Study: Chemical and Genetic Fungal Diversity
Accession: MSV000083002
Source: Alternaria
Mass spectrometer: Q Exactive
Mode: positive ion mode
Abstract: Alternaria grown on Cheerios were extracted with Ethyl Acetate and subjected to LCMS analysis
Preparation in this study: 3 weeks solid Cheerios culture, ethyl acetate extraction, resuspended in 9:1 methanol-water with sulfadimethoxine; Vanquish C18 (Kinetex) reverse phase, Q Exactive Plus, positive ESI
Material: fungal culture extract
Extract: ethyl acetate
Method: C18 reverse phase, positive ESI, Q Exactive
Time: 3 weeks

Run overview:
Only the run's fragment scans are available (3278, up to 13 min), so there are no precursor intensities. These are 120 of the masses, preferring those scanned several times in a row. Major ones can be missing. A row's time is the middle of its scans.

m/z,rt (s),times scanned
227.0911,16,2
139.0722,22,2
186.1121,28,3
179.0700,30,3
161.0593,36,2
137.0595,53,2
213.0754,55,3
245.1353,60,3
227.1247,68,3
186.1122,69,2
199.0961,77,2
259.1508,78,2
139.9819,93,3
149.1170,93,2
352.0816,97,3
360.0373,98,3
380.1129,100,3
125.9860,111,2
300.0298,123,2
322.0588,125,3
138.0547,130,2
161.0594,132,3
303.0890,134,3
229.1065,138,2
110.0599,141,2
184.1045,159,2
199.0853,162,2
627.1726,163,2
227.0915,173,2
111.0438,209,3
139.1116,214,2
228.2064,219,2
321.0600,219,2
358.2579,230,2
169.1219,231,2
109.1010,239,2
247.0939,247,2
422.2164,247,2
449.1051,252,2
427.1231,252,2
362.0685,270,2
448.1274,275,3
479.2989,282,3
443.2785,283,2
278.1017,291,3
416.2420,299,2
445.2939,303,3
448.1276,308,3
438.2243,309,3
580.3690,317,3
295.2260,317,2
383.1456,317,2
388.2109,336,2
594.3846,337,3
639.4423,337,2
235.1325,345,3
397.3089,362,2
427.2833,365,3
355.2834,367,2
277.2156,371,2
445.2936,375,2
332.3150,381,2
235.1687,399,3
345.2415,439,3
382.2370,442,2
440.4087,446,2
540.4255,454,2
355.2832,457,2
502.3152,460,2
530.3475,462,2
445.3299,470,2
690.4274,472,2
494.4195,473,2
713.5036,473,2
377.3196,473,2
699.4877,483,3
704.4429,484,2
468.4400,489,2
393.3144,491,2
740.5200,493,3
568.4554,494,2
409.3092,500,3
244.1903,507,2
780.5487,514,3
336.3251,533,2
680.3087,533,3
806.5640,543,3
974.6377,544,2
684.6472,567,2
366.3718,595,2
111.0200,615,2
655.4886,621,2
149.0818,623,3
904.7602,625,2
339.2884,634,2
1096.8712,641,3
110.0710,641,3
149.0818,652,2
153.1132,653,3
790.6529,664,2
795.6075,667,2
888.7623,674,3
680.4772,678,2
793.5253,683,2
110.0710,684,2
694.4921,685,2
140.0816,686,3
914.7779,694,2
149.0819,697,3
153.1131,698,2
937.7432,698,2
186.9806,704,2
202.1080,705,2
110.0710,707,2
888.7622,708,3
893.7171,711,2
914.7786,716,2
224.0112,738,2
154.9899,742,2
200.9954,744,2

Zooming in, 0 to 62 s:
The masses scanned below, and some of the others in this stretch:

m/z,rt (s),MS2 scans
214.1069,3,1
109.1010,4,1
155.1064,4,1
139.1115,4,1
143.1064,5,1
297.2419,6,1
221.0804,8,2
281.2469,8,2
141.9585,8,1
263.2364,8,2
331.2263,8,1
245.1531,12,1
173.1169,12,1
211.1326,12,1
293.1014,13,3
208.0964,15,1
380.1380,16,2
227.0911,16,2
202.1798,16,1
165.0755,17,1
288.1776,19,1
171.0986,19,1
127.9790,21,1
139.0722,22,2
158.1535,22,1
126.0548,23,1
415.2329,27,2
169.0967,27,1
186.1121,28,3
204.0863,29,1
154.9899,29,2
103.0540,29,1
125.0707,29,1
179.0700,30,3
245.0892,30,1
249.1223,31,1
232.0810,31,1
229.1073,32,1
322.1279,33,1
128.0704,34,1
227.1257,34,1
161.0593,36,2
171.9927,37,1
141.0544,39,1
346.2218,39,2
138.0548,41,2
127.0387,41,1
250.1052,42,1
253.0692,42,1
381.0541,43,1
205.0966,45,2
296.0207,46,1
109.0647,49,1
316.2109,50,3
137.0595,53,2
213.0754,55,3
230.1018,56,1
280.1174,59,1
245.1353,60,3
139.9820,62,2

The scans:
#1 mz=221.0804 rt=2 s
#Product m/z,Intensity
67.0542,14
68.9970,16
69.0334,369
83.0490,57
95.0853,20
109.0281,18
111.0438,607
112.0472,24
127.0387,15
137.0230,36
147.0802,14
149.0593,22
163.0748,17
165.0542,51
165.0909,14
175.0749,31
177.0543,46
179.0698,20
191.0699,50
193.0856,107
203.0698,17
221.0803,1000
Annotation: Ion formula C12H13O4+; adduct and structure open. (p = 0.99).
Fragment ions: 221.0803 C12H13O4+ precursor; 193.0856 C11H13O3+ (loss of CO); 191.0699 C11H11O3+ (loss of CH2O); 177.0543 C10H9O3+ (loss of C2H4O); 175.0749 C11H11O2+ (loss of CH2O2); 165.0542 C9H9O3+ (loss of C3H4O); 137.0230 C7H5O3+ (loss of C5H8O); 111.0438 C6H7O2+ (loss of C6H6O2); 83.0490 C5H7O+ (loss of C7H6O3); 69.0334 C4H5O+ (loss of C8H8O3)

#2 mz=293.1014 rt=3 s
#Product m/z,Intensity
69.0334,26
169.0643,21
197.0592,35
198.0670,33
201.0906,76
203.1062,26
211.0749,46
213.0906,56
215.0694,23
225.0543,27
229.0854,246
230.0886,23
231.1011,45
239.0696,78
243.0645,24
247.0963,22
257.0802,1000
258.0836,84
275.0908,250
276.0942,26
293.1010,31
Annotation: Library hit: Altenuene; C15H16O6; [M+H]+; COc1cc(O)c2c(c1)C1=CC(O)C(O)CC1(C)OC2=O.
Fragment ions: 293.1010 C15H17O6+ precursor; 275.0908 C15H15O5+ (loss of H2O); 257.0802 C15H13O4+ (loss of 2 H2O); 239.0696 C15H11O3+ (loss of 3 H2O); 231.1011 C14H15O3+ (loss of CH2O3); 229.0854 C14H13O3+ (loss of CH2O2 + H2O); 225.0543 C14H9O3+; 215.0694 C13H11O3+ (loss of C2H6O3); 213.0906 C14H13O2+ (loss of CH4O4); 211.0749 C14H11O2+; 203.1062 C13H15O2+ (loss of C2H2O4); 201.0906 C13H13O2+ (loss of C2H4O4); 197.0592 C13H9O2+; 169.0643 C12H9O+ (loss of C3H8O5); 69.0334 C4H5O+

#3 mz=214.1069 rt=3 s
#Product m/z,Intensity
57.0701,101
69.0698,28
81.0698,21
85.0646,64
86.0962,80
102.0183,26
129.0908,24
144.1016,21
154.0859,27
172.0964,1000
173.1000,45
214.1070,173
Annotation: Ion formula C10H16NO4+; adduct and structure open. (p = 1.00).
Fragment ions: 214.1070 C10H16NO4+ precursor; 172.0964 C8H14NO3+ (loss of C2H2O); 86.0962 C5H12N+ (loss of C5H4O4); 85.0646 C5H9O+ (loss of C5H7NO3); 57.0701 C4H9+ (loss of C6H7NO4)

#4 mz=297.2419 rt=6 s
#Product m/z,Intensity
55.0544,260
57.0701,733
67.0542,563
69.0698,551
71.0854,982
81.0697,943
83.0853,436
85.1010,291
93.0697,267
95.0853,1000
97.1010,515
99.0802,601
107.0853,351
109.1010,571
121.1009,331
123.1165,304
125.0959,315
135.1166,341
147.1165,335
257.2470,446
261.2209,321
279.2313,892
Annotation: Ion formula C18H33O3+; adduct and structure open. (p = 1.00).
Fragment ions: 279.2313 C18H31O2+ (loss of H2O); 261.2209 C18H29O+ (loss of 2 H2O); 147.1165 C11H15+; 135.1166 C10H15+ (loss of C8H18O3); 125.0959 C8H13O+ (loss of C10H20O2); 123.1165 C9H15+ (loss of C9H18O3); 121.1009 C9H13+ (loss of C9H20O3); 109.1010 C8H13+ (loss of C10H20O3); 107.0853 C8H11+ (loss of C10H22O3); 99.0802 C6H11O+ (loss of C12H22O2); 97.1010 C7H13+; 95.0853 C7H11+; 93.0697 C7H9+; 85.1010 C6H13+; 83.0853 C6H11+; 81.0697 C6H9+; 71.0854 C5H11+; 69.0698 C5H9+; 67.0542 C5H7+; 57.0701 C4H9+; 55.0544 C4H7+

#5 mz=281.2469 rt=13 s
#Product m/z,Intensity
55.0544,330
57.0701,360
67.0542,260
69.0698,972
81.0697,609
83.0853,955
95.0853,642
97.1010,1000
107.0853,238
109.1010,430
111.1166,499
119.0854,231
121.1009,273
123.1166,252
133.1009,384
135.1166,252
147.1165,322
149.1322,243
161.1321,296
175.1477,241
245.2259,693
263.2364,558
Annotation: Ion formula C18H33O2+; adduct and structure open. (p = 1.00).
Fragment ions: 263.2364 C18H31O+ (loss of H2O); 245.2259 C18H29+ (loss of 2 H2O); 149.1322 C11H17+ (loss of C7H16O2); 147.1165 C11H15+; 135.1166 C10H15+ (loss of C8H18O2); 133.1009 C10H13+; 123.1166 C9H15+ (loss of C9H18O2); 121.1009 C9H13+ (loss of C9H20O2); 119.0854 C9H11+; 111.1166 C8H15+ (loss of C10H18O2); 109.1010 C8H13+ (loss of C10H20O2); 107.0853 C8H11+ (loss of C10H22O2); 97.1010 C7H13+ (loss of C11H20O2); 95.0853 C7H11+ (loss of C11H22O2); 83.0853 C6H11+ (loss of C12H22O2); 81.0697 C6H9+; 69.0698 C5H9+; 67.0542 C5H7+; 57.0701 C4H9+; 55.0544 C4H7+

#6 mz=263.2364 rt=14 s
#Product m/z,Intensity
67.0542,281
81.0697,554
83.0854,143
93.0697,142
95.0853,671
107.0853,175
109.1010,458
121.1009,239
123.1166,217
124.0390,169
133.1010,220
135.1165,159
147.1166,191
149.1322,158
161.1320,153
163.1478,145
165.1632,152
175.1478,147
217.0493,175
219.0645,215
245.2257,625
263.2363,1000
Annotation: Ion formula C18H31O+; adduct and structure open. (p = 1.00).
Fragment ions: 263.2363 C18H31O+ precursor; 245.2257 C18H29+ (loss of H2O); 175.1478 C13H19+ (loss of C5H12O); 165.1632 C12H21+ (loss of C6H10O); 163.1478 C12H19+ (loss of C6H12O); 161.1320 C12H17+ (loss of C6H14O); 149.1322 C11H17+ (loss of C7H14O); 147.1166 C11H15+ (loss of C7H16O); 135.1165 C10H15+ (loss of C8H16O); 133.1010 C10H13+ (loss of C8H18O); 123.1166 C9H15+ (loss of C9H16O); 121.1009 C9H13+ (loss of C9H18O); 109.1010 C8H13+ (loss of C10H18O); 107.0853 C8H11+ (loss of C10H20O); 95.0853 C7H11+ (loss of C11H20O); 93.0697 C7H9+ (loss of C11H22O); 83.0854 C6H11+ (loss of C12H20O); 81.0697 C6H9+ (loss of C12H22O); 67.0542 C5H7+ (loss of C13H24O)

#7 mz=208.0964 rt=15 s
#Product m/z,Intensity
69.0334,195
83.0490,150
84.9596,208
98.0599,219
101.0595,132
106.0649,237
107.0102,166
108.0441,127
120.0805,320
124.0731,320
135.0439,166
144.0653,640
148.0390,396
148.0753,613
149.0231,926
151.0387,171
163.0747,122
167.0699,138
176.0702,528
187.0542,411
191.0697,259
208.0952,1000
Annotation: Ion formula C11H14NO3+; adduct and structure open. (p = 1.00).
Fragment ions: 208.0952 C11H14NO3+ precursor; 191.0697 C11H11O3+ (loss of NH3); 176.0702 C10H10NO2+ (loss of CH4O); 167.0699 C9H11O3+ (loss of C2H3N); 163.0747 C10H11O2+ (loss of CH3NO); 151.0387 C8H7O3+ (loss of C3H7N); 149.0231 C8H5O3+ (loss of C3H9N); 148.0753 C9H10NO+ (loss of C2H4O2); 148.0390 C8H6NO2+ (loss of C3H8O); 144.0653 C6H10NO3+ (loss of C5H4); 135.0439 C8H7O2+ (loss of C3H7NO); 120.0805 C8H10N+ (loss of C3H4O3); 108.0441 C6H6NO+ (loss of C5H8O2); 106.0649 C7H8N+ (loss of C4H6O3); 101.0595 C5H9O2+ (loss of C6H5NO); 98.0599 C5H8NO+ (loss of C6H6O2); 83.0490 C5H7O+ (loss of C6H7NO2); 69.0334 C4H5O+ (loss of C7H9NO2)

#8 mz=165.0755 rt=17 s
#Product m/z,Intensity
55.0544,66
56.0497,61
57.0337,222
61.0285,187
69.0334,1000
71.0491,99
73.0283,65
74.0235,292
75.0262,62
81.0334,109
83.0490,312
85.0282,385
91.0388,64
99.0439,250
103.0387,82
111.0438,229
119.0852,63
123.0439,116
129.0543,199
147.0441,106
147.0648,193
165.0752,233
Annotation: Ion formula C6H13O5+; adduct and structure open. (p = 1.00).
Fragment ions: 165.0752 C6H13O5+ precursor; 147.0648 C6H11O4+ (loss of H2O); 129.0543 C6H9O3+ (loss of 2 H2O); 111.0438 C6H7O2+ (loss of 3 H2O); 103.0387 C4H7O3+ (loss of C2H6O2); 99.0439 C5H7O2+; 91.0388 C3H7O3+ (loss of C3H6O2); 85.0282 C4H5O2+; 83.0490 C5H7O+; 81.0334 C5H5O+; 73.0283 C3H5O2+ (loss of C3H8O3); 71.0491 C4H7O+ (loss of C2H6O4); 69.0334 C4H5O+; 61.0285 C2H5O2+ (loss of C4H8O3); 57.0337 C3H5O+ (loss of C3H8O4); 55.0544 C4H7+ (loss of C2H6O5)

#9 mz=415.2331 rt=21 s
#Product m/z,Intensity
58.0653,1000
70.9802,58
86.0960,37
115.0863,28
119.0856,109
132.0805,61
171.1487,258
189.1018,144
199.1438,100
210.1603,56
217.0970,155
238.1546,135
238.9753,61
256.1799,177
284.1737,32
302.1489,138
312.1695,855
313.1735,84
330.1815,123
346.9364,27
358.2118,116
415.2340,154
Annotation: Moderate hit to Tentoxin, CC(C)CC1NC(=O)C(C)N(C)C(=O)CNC(=O)C(=Cc2ccccc2)N(C)C1=O; C22H30N4O4 as [M+H]+. The formula is firmer than the structure.
Fragment ions: 415.2340 C22H31N4O4+ precursor; 358.2118 C20H28N3O3+ (loss of C2H3NO); 312.1695 C18H22N3O2+ (loss of C4H9NO2); 256.1799 C16H22N3+ (loss of C6H9NO4); 238.1546 C12H20N3O2+ (loss of C10H11NO2); 217.0970 C12H13N2O2+ (loss of C10H18N2O2); 210.1603 C11H20N3O+; 199.1438 C10H19N2O2+; 189.1018 C11H13N2O+; 171.1487 C9H19N2O+; 132.0805 C9H10N+; 115.0863 C5H11N2O+; 86.0960 C5H12N+; 58.0653 C3H8N+

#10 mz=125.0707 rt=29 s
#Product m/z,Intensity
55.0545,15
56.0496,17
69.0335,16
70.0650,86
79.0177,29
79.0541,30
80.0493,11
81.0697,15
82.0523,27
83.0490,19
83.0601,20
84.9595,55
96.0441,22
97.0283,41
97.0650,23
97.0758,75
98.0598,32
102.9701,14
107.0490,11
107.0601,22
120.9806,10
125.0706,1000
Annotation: Ion formula C6H9N2O+; adduct and structure open. (p = 0.91).
Candidates for C6H8N2O [M+H]+, with the chance of each: pyrrolidine-2-carbonyl cyanide, N#CC(=O)C1CCCN1 (0.07); 6,7-dihydro-5H-pyrrolo[1,2-c]imidazol-1-ol, Oc1ncn2c1CCC2 (0.03); other (0.90)
Fragment ions: 125.0706 C6H9N2O+ precursor; 107.0601 C6H7N2+ (loss of H2O); 98.0598 C5H8NO+ (loss of HCN); 97.0758 C5H9N2+ (loss of CO); 96.0441 C5H6NO+ (loss of CH3N); 83.0601 C4H7N2+ (loss of C2H2O); 83.0490 C5H7O+ (loss of CH2N2); 80.0493 C5H6N+ (loss of CH3NO); 79.0177 C5H3O+ (loss of CH6N2); 70.0650 C4H8N+ (loss of C2HNO); 69.0335 C4H5O+ (loss of C2H4N2); 56.0496 C3H6N+ (loss of C3H3NO); 55.0545 C4H7+ (loss of C2H2N2O)

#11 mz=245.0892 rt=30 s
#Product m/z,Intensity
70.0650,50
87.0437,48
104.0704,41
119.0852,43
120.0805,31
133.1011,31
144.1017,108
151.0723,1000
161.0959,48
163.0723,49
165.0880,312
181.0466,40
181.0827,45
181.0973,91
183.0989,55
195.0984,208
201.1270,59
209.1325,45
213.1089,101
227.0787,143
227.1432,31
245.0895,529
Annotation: Neutral losses: H2O to 227.0787. By mass alone: 70.0650 C4H8N+. Candidate ion formulas, none certain: C11H14N2NaO3+ 0.12. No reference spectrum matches.

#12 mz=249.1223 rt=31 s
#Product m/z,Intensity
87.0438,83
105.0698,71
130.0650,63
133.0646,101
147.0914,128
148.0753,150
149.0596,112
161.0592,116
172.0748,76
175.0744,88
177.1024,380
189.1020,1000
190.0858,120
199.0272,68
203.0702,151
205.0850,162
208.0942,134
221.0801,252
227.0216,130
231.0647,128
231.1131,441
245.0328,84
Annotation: C13H17N2O3+; most likely C13H16N2O3 as [M+H]+. No structure assigned. (p = 0.89).
Fragment ions: 231.1131 C13H15N2O2+ (loss of H2O); 205.0850 C12H13O3+ (loss of CH4N2); 203.0702 C12H11O3+ (loss of CH6N2); 190.0858 C11H12NO2+ (loss of C2H5NO); 189.1020 C11H13N2O+ (loss of C2H4O2); 177.1024 C10H13N2O+ (loss of C3H4O2); 175.0744 C11H11O2+ (loss of C2H6N2O); 172.0748 C11H10NO+ (loss of C2H7NO2); 161.0592 C10H9O2+ (loss of C3H8N2O); 149.0596 C9H9O2+ (loss of C4H8N2O); 148.0753 C9H10NO+ (loss of C4H7NO2); 147.0914 C9H11N2+ (loss of C4H6O3); 133.0646 C9H9O+ (loss of C4H8N2O2); 130.0650 C9H8N+ (loss of C4H9NO3); 105.0698 C8H9+ (loss of C5H8N2O3); 87.0438 C4H7O2+ (loss of C9H10N2O)

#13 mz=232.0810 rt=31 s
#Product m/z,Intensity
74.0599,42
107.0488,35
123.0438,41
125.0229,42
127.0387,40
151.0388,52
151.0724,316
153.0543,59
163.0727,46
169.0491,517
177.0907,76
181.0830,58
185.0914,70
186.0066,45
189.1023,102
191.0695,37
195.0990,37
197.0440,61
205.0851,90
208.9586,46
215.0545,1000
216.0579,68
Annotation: C9H14NO6+; most likely C9H10O6 as [M+NH4]+. No structure assigned. (p = 0.98).
Fragment ions: 215.0545 C9H11O6+ (loss of NH3); 197.0440 C9H9O5+ (loss of H2O + NH3); 169.0491 C8H9O4+ (loss of CH5NO2); 153.0543 C8H9O3+ (loss of CH5NO3); 151.0388 C8H7O3+; 127.0387 C6H7O3+ (loss of C3H7NO3); 125.0229 C6H5O3+ (loss of C3H9NO3); 123.0438 C7H7O2+ (loss of C2H7NO4)

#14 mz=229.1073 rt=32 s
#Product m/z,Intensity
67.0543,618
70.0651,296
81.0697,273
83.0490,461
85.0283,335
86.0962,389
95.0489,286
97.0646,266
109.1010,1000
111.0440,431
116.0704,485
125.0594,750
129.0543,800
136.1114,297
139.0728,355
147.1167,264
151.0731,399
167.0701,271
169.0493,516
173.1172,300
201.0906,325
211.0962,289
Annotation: Neutral losses: H2O to 211.0962, C5H8O4 to 97.0646, C6H10O4 to 83.0490, C6H10O5 to 67.0543. By mass alone: 173.1172 C9H17O3+, 169.0493 C8H9O4+, 167.0701 C9H11O3+, 136.1114 C9H14N+, 129.0543 C6H9O3+, 125.0594 C7H9O2+, 111.0440 C6H7O2+, 109.1010 C8H13+, 97.0646 C6H9O+, 95.0489 C6H7O+, 86.0962 C5H12N+, 85.0283 C4H5O2+, 83.0490 C5H7O+, 81.0697 C6H9+, 70.0651 C4H8N+, 67.0543 C5H7+. Often a marker: 86.0962 (leucine or isoleucine immonium), 70.0651 (proline immonium); isomers are possible. No formula scored well. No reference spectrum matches.

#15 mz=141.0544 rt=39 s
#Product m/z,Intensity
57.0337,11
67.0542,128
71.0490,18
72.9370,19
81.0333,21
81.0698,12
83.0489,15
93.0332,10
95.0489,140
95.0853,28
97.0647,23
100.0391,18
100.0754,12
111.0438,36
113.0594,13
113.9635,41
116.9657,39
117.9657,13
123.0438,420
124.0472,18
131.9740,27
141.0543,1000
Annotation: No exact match. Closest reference: 2,5-dihydroxybenzoic acid, O=C(O)c1cc(O)ccc1O ([M+H]+ 155.0339), shifted by -13.9793 (+H2 -O). So [M+H]+ of C7H8O3. The link is tentative.
Fragment ions: 141.0543 C7H9O3+ precursor; 123.0438 C7H7O2+ (loss of H2O); 113.0594 C6H9O2+ (loss of CO); 111.0438 C6H7O2+ (loss of CH2O); 97.0647 C6H9O+ (loss of CO2); 95.0489 C6H7O+ (loss of CH2O2); 81.0333 C5H5O+ (loss of C2H4O2); 67.0542 C5H7+ (loss of C2H2O3)

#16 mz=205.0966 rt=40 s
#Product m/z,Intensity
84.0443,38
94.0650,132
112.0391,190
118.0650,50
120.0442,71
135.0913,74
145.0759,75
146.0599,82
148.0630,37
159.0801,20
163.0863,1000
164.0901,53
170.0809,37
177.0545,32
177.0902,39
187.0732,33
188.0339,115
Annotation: Ion formula C11H13N2O2+; adduct and structure open. (p = 0.99).
Fragment ions: 163.0863 C9H11N2O+ (loss of C2H2O); 146.0599 C9H8NO+ (loss of C2H5NO); 145.0759 C9H9N2+ (loss of C2H4O2); 135.0913 C8H11N2+ (loss of C3H2O2); 120.0442 C7H6NO+ (loss of C4H7NO); 118.0650 C8H8N+ (loss of C3H5NO2); 112.0391 C5H6NO2+ (loss of C6H7N); 94.0650 C6H8N+ (loss of C5H5NO2)

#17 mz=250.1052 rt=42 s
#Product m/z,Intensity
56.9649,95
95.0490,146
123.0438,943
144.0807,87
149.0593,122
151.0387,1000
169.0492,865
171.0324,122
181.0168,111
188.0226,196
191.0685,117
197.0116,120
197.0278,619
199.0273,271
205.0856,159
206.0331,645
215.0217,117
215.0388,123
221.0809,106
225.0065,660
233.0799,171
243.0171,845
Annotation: Best ion formula, uncertain: C11H17NNaO4+. A better scan would help confirm this. Some main peaks are unassigned, so the spectrum may be mixed.

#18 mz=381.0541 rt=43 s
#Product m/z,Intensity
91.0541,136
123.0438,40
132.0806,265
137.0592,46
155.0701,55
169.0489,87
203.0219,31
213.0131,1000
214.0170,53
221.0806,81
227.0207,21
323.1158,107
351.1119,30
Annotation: By mass alone: 155.0701 C8H11O3+, 132.0806 C9H10N+, 91.0541 C7H7+. No formula scored well. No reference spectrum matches.

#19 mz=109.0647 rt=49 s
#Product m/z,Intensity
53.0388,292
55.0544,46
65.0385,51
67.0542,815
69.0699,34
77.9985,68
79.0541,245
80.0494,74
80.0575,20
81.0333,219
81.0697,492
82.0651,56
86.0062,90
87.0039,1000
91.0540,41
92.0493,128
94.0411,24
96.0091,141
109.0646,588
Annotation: C7H9O+; most likely C7H8O as [M+H]+. No structure assigned. (p = 0.94).
Candidates for C7H8O [M+H]+, with the chance of each: 2-Allylfuran, C=CCc1ccco1 (0.06); 3-prop-2-enylfuran, C=CCc1ccoc1 (0.04); other (0.90)
Fragment ions: 109.0646 C7H9O+ precursor; 91.0540 C7H7+ (loss of H2O); 81.0697 C6H9+ (loss of CO); 81.0333 C5H5O+ (loss of C2H4); 79.0541 C6H7+ (loss of CH2O); 67.0542 C5H7+ (loss of C2H2O); 65.0385 C5H5+ (loss of C2H4O); 55.0544 C4H7+ (loss of C3H2O); 53.0388 C4H5+ (loss of C3H4O)

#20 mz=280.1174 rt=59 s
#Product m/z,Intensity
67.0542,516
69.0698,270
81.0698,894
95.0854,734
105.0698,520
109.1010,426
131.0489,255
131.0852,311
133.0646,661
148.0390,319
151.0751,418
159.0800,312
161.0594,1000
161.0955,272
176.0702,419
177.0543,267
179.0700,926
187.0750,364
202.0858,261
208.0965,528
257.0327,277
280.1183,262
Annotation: Best ion formula, uncertain: C14H18NO5+. (p = 0.79).
Candidates for C14H17NO5 [M+H]+, with the chance of each: C=C1C(O)C2(C(=O)N1OC)C(=CCC)C=CC(=O)C2O (0.26); CCC=C1C=CC(=O)C(O)C12C(=O)N(OC)C1(C)OC21 (0.09); other (0.65)
Fragment ions: 280.1183 C14H18NO5+ precursor; 208.0965 C11H14NO3+ (loss of C3H4O2); 202.0858 C12H12NO2+ (loss of C2H6O3); 187.0750 C12H11O2+ (loss of C2H7NO3); 179.0700 C10H11O3+ (loss of C4H7NO2); 177.0543 C10H9O3+ (loss of C4H9NO2); 176.0702 C10H10NO2+ (loss of C4H8O3); 161.0955 C11H13O+ (loss of C3H5NO4); 161.0594 C10H9O2+ (loss of C4H9NO3); 159.0800 C11H11O+ (loss of C3H7NO4); 151.0751 C9H11O2+ (loss of C5H7NO3); 148.0390 C8H6NO2+ (loss of C6H12O3); 133.0646 C9H9O+ (loss of C5H9NO4); 131.0852 C10H11+ (loss of C4H7NO5); 131.0489 C9H7O+ (loss of C5H11NO4); 109.1010 C8H13+ (loss of C6H5NO5); 105.0698 C8H9+ (loss of C6H9NO5); 95.0854 C7H11+ (loss of C7H7NO5); 81.0698 C6H9+ (loss of C8H9NO5); 69.0698 C5H9+; 67.0542 C5H7+

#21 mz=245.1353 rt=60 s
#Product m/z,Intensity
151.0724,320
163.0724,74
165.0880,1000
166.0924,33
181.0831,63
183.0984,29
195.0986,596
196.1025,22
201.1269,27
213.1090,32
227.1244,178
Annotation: C8H17N6O3+; most likely C8H16N6O3 as [M+H]+. No structure assigned. (p = 0.70).
Fragment ions: 227.1244 C8H15N6O2+ (loss of H2O); 195.0986 C7H11N6O+; 181.0831 C6H9N6O+; 165.0880 C6H9N6+; 163.0724 C6H7N6+

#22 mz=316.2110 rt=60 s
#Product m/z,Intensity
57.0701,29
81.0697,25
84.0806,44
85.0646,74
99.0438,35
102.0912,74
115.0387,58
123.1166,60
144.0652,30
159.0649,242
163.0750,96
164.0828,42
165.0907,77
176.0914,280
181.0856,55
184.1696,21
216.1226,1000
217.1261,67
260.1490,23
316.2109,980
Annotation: [M+H]+ of C16H29NO5; best candidate, uncertain: COC(=O)CCC(=O)OCCN1C(C)(C)CC(O)CC1(C)C. (p = 0.64).
Candidates for C16H29NO5 [M+H]+, with the chance of each: COC(=O)CCC(=O)OCCN1C(C)(C)CC(O)CC1(C)C (0.64); C=C(CC(=O)OC)OOCCN1C(C)(C)CC(O)CC1(C)C (0.06); COC(=O)CCC(=O)OCCN1C(C)(C)CCC(O)C1(C)C (0.03); other (0.27)
Fragment ions: 316.2109 C16H30NO5+ precursor; 216.1226 C10H18NO4+ (loss of C6H12O); 176.0914 C7H14NO4+ (loss of C9H16O); 165.0907 C10H13O2+; 163.0750 C10H11O2+; 159.0649 C7H11O4+ (loss of C9H19NO); 123.1166 C9H15+ (loss of C7H15NO5); 115.0387 C5H7O3+; 102.0912 C5H12NO+; 85.0646 C5H9O+; 84.0806 C5H10N+

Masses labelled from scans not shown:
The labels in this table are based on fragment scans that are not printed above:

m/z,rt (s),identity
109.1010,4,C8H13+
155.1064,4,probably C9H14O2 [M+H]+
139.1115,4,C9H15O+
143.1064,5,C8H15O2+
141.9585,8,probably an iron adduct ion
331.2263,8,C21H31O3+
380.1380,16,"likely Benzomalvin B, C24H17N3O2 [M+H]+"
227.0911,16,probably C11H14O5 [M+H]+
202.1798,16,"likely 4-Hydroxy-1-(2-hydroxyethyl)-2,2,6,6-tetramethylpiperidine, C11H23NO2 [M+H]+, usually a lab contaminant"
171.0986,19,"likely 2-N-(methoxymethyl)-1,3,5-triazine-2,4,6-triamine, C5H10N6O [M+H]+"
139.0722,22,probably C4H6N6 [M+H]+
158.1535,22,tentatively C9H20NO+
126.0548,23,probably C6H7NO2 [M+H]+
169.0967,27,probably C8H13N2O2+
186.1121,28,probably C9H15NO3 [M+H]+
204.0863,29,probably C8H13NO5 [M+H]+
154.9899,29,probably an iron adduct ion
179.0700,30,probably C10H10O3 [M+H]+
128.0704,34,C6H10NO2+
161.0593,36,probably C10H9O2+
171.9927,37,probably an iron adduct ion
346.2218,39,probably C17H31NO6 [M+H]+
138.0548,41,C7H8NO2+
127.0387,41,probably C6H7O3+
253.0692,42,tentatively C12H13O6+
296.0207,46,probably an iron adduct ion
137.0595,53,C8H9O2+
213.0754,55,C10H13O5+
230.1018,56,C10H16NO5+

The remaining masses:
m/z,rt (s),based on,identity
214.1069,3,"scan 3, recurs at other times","C10H16NO4+ (perhaps background, or a peak's tail)"
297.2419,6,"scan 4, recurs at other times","C18H33O3+ (perhaps background, or a peak's tail)"
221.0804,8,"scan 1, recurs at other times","C12H13O4+ (perhaps background, or a peak's tail)"
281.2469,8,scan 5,C18H33O2+
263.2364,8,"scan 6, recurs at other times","C18H31O+ (perhaps background, or a peak's tail)"
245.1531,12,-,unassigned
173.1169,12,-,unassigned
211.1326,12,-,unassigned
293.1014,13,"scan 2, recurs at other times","putatively Altenuene, C15H16O6 [M+H]+ (perhaps background, or a peak's tail)"
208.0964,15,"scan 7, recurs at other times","C11H14NO3+ (perhaps background, or a peak's tail)"
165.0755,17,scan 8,C6H13O5+
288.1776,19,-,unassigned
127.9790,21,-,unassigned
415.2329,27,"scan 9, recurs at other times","tentatively Tentoxin or an isomer, C22H30N4O4 [M+H]+ (perhaps background, or a peak's tail)"
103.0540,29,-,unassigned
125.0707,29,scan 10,C6H9N2O+
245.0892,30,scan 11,unassigned
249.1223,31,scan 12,probably C13H16N2O3 [M+H]+
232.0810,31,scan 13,probably C9H10O6 [M+NH4]+
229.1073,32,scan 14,unassigned
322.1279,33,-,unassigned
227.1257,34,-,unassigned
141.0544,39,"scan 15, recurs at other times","probably C7H8O3 [M+H]+ (perhaps background, or a peak's tail)"
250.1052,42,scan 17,tentatively C11H17NNaO4+ (the spectrum may be mixed)
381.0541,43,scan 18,unassigned
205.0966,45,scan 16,C11H13N2O2+
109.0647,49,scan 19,probably C7H8O [M+H]+
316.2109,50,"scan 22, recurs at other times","tentatively COC(=O)CCC(=O)OCCN1C(C)(C)CC(O)CC1(C)C, C16H29NO5 [M+H]+, usually a lab contaminant (perhaps background, or a peak's tail)"
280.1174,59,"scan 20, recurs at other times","tentatively C14H18NO5+ (perhaps background, or a peak's tail)"
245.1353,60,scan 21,probably C8H16N6O3 [M+H]+
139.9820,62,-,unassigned